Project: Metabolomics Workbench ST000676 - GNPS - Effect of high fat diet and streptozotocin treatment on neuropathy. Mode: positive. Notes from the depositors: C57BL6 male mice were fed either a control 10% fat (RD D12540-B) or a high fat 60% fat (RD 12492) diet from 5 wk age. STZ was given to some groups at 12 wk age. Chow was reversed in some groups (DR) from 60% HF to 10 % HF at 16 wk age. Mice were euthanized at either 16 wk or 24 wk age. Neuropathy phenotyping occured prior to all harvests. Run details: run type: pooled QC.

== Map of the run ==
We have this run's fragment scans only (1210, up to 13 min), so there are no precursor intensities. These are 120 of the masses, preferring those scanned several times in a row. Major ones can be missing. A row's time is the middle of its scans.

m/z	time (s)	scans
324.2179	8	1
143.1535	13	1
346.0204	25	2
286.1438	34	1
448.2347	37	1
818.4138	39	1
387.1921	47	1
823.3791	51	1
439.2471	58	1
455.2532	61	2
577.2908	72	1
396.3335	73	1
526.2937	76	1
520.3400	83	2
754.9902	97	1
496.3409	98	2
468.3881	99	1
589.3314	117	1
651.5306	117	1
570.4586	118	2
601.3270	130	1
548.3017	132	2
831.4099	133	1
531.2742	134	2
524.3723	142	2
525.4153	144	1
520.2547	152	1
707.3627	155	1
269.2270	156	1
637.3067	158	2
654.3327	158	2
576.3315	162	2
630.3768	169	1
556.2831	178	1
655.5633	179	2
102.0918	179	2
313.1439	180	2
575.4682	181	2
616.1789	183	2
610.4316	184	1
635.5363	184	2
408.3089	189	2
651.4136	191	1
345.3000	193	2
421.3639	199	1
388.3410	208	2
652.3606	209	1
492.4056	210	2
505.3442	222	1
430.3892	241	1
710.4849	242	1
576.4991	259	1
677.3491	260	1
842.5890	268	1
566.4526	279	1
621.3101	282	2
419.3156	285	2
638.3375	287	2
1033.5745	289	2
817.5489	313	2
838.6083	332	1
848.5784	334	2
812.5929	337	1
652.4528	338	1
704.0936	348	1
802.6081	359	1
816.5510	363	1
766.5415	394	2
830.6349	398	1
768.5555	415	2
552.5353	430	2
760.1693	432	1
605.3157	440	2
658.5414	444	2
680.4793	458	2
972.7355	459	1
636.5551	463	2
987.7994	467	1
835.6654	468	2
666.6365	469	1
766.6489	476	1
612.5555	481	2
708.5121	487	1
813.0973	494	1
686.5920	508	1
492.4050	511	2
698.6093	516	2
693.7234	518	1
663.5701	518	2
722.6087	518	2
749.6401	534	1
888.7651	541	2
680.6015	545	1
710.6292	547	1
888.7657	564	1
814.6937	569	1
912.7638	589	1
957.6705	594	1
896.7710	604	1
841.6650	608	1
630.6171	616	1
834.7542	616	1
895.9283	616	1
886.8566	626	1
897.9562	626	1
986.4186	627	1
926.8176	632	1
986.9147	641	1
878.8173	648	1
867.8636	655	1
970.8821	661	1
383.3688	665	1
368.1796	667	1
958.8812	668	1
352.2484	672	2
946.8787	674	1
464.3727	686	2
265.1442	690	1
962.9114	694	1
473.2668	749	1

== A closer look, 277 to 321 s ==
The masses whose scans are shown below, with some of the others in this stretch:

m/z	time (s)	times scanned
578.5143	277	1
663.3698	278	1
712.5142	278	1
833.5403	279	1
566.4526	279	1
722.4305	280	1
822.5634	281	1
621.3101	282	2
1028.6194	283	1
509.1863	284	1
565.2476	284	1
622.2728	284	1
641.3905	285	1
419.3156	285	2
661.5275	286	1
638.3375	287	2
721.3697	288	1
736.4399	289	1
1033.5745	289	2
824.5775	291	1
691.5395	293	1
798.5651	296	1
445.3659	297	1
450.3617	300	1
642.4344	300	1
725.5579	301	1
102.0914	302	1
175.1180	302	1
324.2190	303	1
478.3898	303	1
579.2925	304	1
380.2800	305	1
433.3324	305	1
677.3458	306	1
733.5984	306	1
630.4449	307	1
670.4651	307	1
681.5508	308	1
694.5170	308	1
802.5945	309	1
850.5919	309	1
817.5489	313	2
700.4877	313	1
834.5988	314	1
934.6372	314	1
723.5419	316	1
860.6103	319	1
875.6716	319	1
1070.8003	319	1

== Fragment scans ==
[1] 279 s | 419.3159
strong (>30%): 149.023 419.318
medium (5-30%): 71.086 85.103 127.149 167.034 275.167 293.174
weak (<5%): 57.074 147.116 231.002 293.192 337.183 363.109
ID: [M+H]+ of C26H42O4; probably Diisononyl phthalate, CC(C)CCCCCCOC(=O)c1ccccc1C(=O)OCCCCCCC(C)C or a near isomer. Likely class: Benzene and substituted derivatives.
Annotated peaks: 71.086 C5H11+; 127.149 C9H19+; 149.023 C8H5O3+; 167.034 C8H7O4+; 293.174 C17H25O4+; 419.318 precursor

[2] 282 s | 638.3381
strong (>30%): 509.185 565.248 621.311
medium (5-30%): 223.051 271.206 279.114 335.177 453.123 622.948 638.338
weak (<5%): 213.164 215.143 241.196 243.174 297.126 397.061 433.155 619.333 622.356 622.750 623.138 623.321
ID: Tentative composition C33H54NO7P2+.
Annotated peaks: 215.143 C15H19O+; 223.051 C11H12O3P+; 271.206 C19H27O+; 279.114 C15H20O3P+; 397.061 C17H19O7P2+; 453.123 C21H27O7P2+; 509.185 C25H35O7P2+; 565.248 C29H43O7P2+; 621.311 C33H51O7P2+; 638.338 precursor
Possible structures for C33H50O7P2 [M+NH4]+ (probability): CC(C)(C)c1ccc(OP2OCC3(CO2)COP(=O)(Oc2ccc(C(C)(C)C)cc2C(C)(C)C)OC3)c(C(C)(C)C)c1 0.39; something else 0.61

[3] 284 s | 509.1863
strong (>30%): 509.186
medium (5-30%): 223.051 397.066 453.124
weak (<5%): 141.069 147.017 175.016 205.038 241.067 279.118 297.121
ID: Likely metal adduct ion.

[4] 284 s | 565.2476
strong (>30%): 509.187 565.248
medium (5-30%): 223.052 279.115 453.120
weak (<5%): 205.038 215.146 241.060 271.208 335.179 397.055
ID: Tentative composition C29H43O7P2+.
Annotated peaks: 223.052 C11H12O3P+; 271.208 C19H27O+; 453.120 C21H27O7P2+; 509.187 C25H35O7P2+; 565.248 precursor

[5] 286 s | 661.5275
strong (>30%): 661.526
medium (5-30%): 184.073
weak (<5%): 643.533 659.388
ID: Ion C36H74N2O6P+, likely [M+H]+ of C36H73N2O6P; structure open. Likely class: Sphingolipids.
Annotated peaks: 184.073 C5H15NO4P+; 661.526 precursor

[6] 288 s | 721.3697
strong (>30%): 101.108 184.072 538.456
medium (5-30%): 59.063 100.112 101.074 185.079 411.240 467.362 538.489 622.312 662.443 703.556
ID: Small ions: 101.108 C5H13N2+, 100.112 C6H14N+. No confident formula. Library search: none.

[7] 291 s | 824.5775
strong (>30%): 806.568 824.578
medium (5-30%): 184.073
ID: Tentative composition C46H83NO9P+.
Annotated peaks: 184.073 C5H15NO4P+; 806.568 C46H81NO8P+; 824.578 precursor

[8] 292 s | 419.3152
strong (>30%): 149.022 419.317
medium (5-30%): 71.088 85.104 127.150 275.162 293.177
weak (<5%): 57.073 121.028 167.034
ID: Composition C26H43O4+; not identified further. This ion alone may not settle the call.

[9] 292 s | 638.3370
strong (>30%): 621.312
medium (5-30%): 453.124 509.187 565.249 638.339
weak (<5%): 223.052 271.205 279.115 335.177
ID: Tentative composition C33H54NO7P2+.
Annotated peaks: 453.124 C21H27O7P2+; 509.187 C25H35O7P2+; 565.249 C29H43O7P2+; 621.312 C33H51O7P2+; 638.339 precursor
Possible structures for C33H50O7P2 [M+NH4]+ (probability): CC(C)(C)c1ccc(OP2OCC3(CO2)COP(=O)(Oc2ccc(C(C)(C)C)cc2C(C)(C)C)OC3)c(C(C)(C)C)c1 0.39; something else 0.61

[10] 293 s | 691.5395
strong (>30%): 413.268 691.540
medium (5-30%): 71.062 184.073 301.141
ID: Formula candidates: C37H76N2O7P+ 0.16. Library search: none.

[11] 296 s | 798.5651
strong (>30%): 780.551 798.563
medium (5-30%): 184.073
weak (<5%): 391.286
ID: Ion C44H81NO9P+, likely [M+H]+ of C44H80NO9P; structure open. Likely class: Glycerophospholipids.
Annotated peaks: 184.073 C5H15NO4P+; 391.286 C24H39O4+; 780.551 C44H79NO8P+; 798.563 precursor

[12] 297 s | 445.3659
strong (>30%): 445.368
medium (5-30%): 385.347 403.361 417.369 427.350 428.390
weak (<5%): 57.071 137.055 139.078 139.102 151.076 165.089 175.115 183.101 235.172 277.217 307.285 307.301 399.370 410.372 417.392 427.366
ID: Composition C29H49O3+; not identified further. This scan alone may not settle the call.

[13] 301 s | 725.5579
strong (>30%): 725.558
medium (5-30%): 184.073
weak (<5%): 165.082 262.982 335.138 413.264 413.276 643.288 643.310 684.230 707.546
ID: Likely the lipid SM 36:4;O2 (C41H77N2O6P, [M+H]+).
Annotated peaks: 184.073 C5H15NO4P+; 413.276 C18H42N2O6P+; 707.546 C41H76N2O5P+; 725.558 precursor

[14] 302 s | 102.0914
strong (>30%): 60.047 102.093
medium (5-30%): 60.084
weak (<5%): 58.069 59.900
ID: Tentative composition C5H12NO+.

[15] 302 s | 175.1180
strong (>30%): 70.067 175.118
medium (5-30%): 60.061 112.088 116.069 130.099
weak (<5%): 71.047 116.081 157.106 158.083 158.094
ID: Tentative composition C6H15N4O2+. This scan alone may not settle the call.

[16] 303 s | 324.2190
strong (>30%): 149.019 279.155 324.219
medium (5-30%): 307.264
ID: Tentative composition C18H30NO4+. This scan alone may not settle the call.

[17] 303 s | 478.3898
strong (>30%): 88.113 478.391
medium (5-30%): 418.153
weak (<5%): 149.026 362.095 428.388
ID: Tentative composition C29H52NO4+. Likely class: Steroids and steroid derivatives.
Annotated peaks: 88.113 C5H14N+; 478.391 precursor

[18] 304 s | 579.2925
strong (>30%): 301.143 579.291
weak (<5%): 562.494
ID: Composition C32H44NaO8+; not identified further. This scan alone may not settle the call.

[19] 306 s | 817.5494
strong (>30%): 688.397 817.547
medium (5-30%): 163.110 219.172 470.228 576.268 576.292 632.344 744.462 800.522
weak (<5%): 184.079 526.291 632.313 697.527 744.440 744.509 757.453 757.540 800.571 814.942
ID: Tentative composition C48H73N4O7+. This scan alone may not settle the call.
Annotated peaks: 163.110 C9H13N3+•; 219.172 C10H23N2O3+; 470.228 C25H32N3O6+; 526.291 C29H40N3O6+; 576.268 C32H38N3O7+; 576.292 C34H42NO7+; 632.344 C37H48N2O7+•; 688.397 C40H54N3O7+; 744.462 C44H62N3O7+; 800.522 C48H70N3O7+; 817.547 precursor

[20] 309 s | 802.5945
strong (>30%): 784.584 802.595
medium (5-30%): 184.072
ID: Likely the lipid PC 36:2;O (C44H84NO9P, [M+H]+). This scan alone may not settle the call.
Annotated peaks: 184.072 C5H15NO4P+; 784.584 C44H83NO8P+; 802.595 precursor

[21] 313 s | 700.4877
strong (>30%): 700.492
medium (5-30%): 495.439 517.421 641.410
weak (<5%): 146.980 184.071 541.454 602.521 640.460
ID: A weak lead: PC 28:0, C36H72NO8P, [M+Na]+.
Annotated peaks: 517.421 C31H58NaO4+; 700.492 precursor

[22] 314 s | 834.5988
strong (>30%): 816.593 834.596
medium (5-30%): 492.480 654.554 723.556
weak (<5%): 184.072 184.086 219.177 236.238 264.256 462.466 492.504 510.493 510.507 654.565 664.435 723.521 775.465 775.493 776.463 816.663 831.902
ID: Composition C44H84NO13+; not identified further. This scan alone may not settle the call.

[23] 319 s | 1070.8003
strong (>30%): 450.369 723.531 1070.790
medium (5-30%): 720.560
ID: Tentative composition C60H113NO12P+.
Annotated peaks: 450.369 C24H53NO4P+; 1070.790 precursor

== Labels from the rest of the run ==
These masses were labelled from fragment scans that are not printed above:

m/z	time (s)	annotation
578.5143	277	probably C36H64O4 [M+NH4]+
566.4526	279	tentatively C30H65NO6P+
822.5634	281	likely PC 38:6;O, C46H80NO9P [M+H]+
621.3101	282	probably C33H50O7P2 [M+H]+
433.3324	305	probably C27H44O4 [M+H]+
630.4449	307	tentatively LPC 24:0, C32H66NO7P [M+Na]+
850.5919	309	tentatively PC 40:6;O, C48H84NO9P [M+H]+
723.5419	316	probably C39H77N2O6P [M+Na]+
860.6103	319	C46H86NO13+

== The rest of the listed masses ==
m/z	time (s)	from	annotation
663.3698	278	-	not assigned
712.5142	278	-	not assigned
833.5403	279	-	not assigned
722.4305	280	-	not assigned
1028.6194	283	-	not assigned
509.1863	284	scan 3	probably a metal adduct ion
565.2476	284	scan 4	tentatively C29H43O7P2+
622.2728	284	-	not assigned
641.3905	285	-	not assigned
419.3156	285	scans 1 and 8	likely Diisononyl phthalate or an isomer, C26H42O4 [M+H]+, usually a lab contaminant
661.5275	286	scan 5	probably C36H73N2O6P [M+H]+
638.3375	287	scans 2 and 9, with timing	probably [M+NH4]+ of the molecule that gives 621.3101 (C33H50O7P2)
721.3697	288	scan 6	not assigned
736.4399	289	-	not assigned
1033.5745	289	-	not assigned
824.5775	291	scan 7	tentatively C46H83NO9P+
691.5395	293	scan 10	not assigned
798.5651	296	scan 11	probably C44H80NO9P [M+H]+
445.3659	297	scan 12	probably C29H49O3+
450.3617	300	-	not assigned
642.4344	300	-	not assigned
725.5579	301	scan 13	likely SM 36:4;O2, C41H77N2O6P [M+H]+
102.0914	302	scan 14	tentatively C5H12NO+
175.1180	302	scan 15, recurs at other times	tentatively C6H15N4O2+ (perhaps background, or a peak's tail)
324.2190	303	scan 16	tentatively C18H30NO4+
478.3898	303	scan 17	tentatively C29H52NO4+
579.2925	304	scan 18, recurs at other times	probably C32H44NaO8+ (perhaps background, or a peak's tail)
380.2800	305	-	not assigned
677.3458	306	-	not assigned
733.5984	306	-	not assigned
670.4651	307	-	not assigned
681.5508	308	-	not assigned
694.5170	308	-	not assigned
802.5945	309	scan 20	likely PC 36:2;O, C44H84NO9P [M+H]+
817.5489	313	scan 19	tentatively C48H73N4O7+
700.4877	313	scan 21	tentatively PC 28:0, C36H72NO8P [M+Na]+
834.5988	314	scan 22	probably C44H84NO13+
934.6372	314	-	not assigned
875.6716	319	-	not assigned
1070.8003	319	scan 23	tentatively C60H113NO12P+

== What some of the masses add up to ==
- At 282 s, 2 masses probably come from one molecule, C33H50O7P2: 621.3101 [M+H]+ and 638.3375 [M+NH4]+.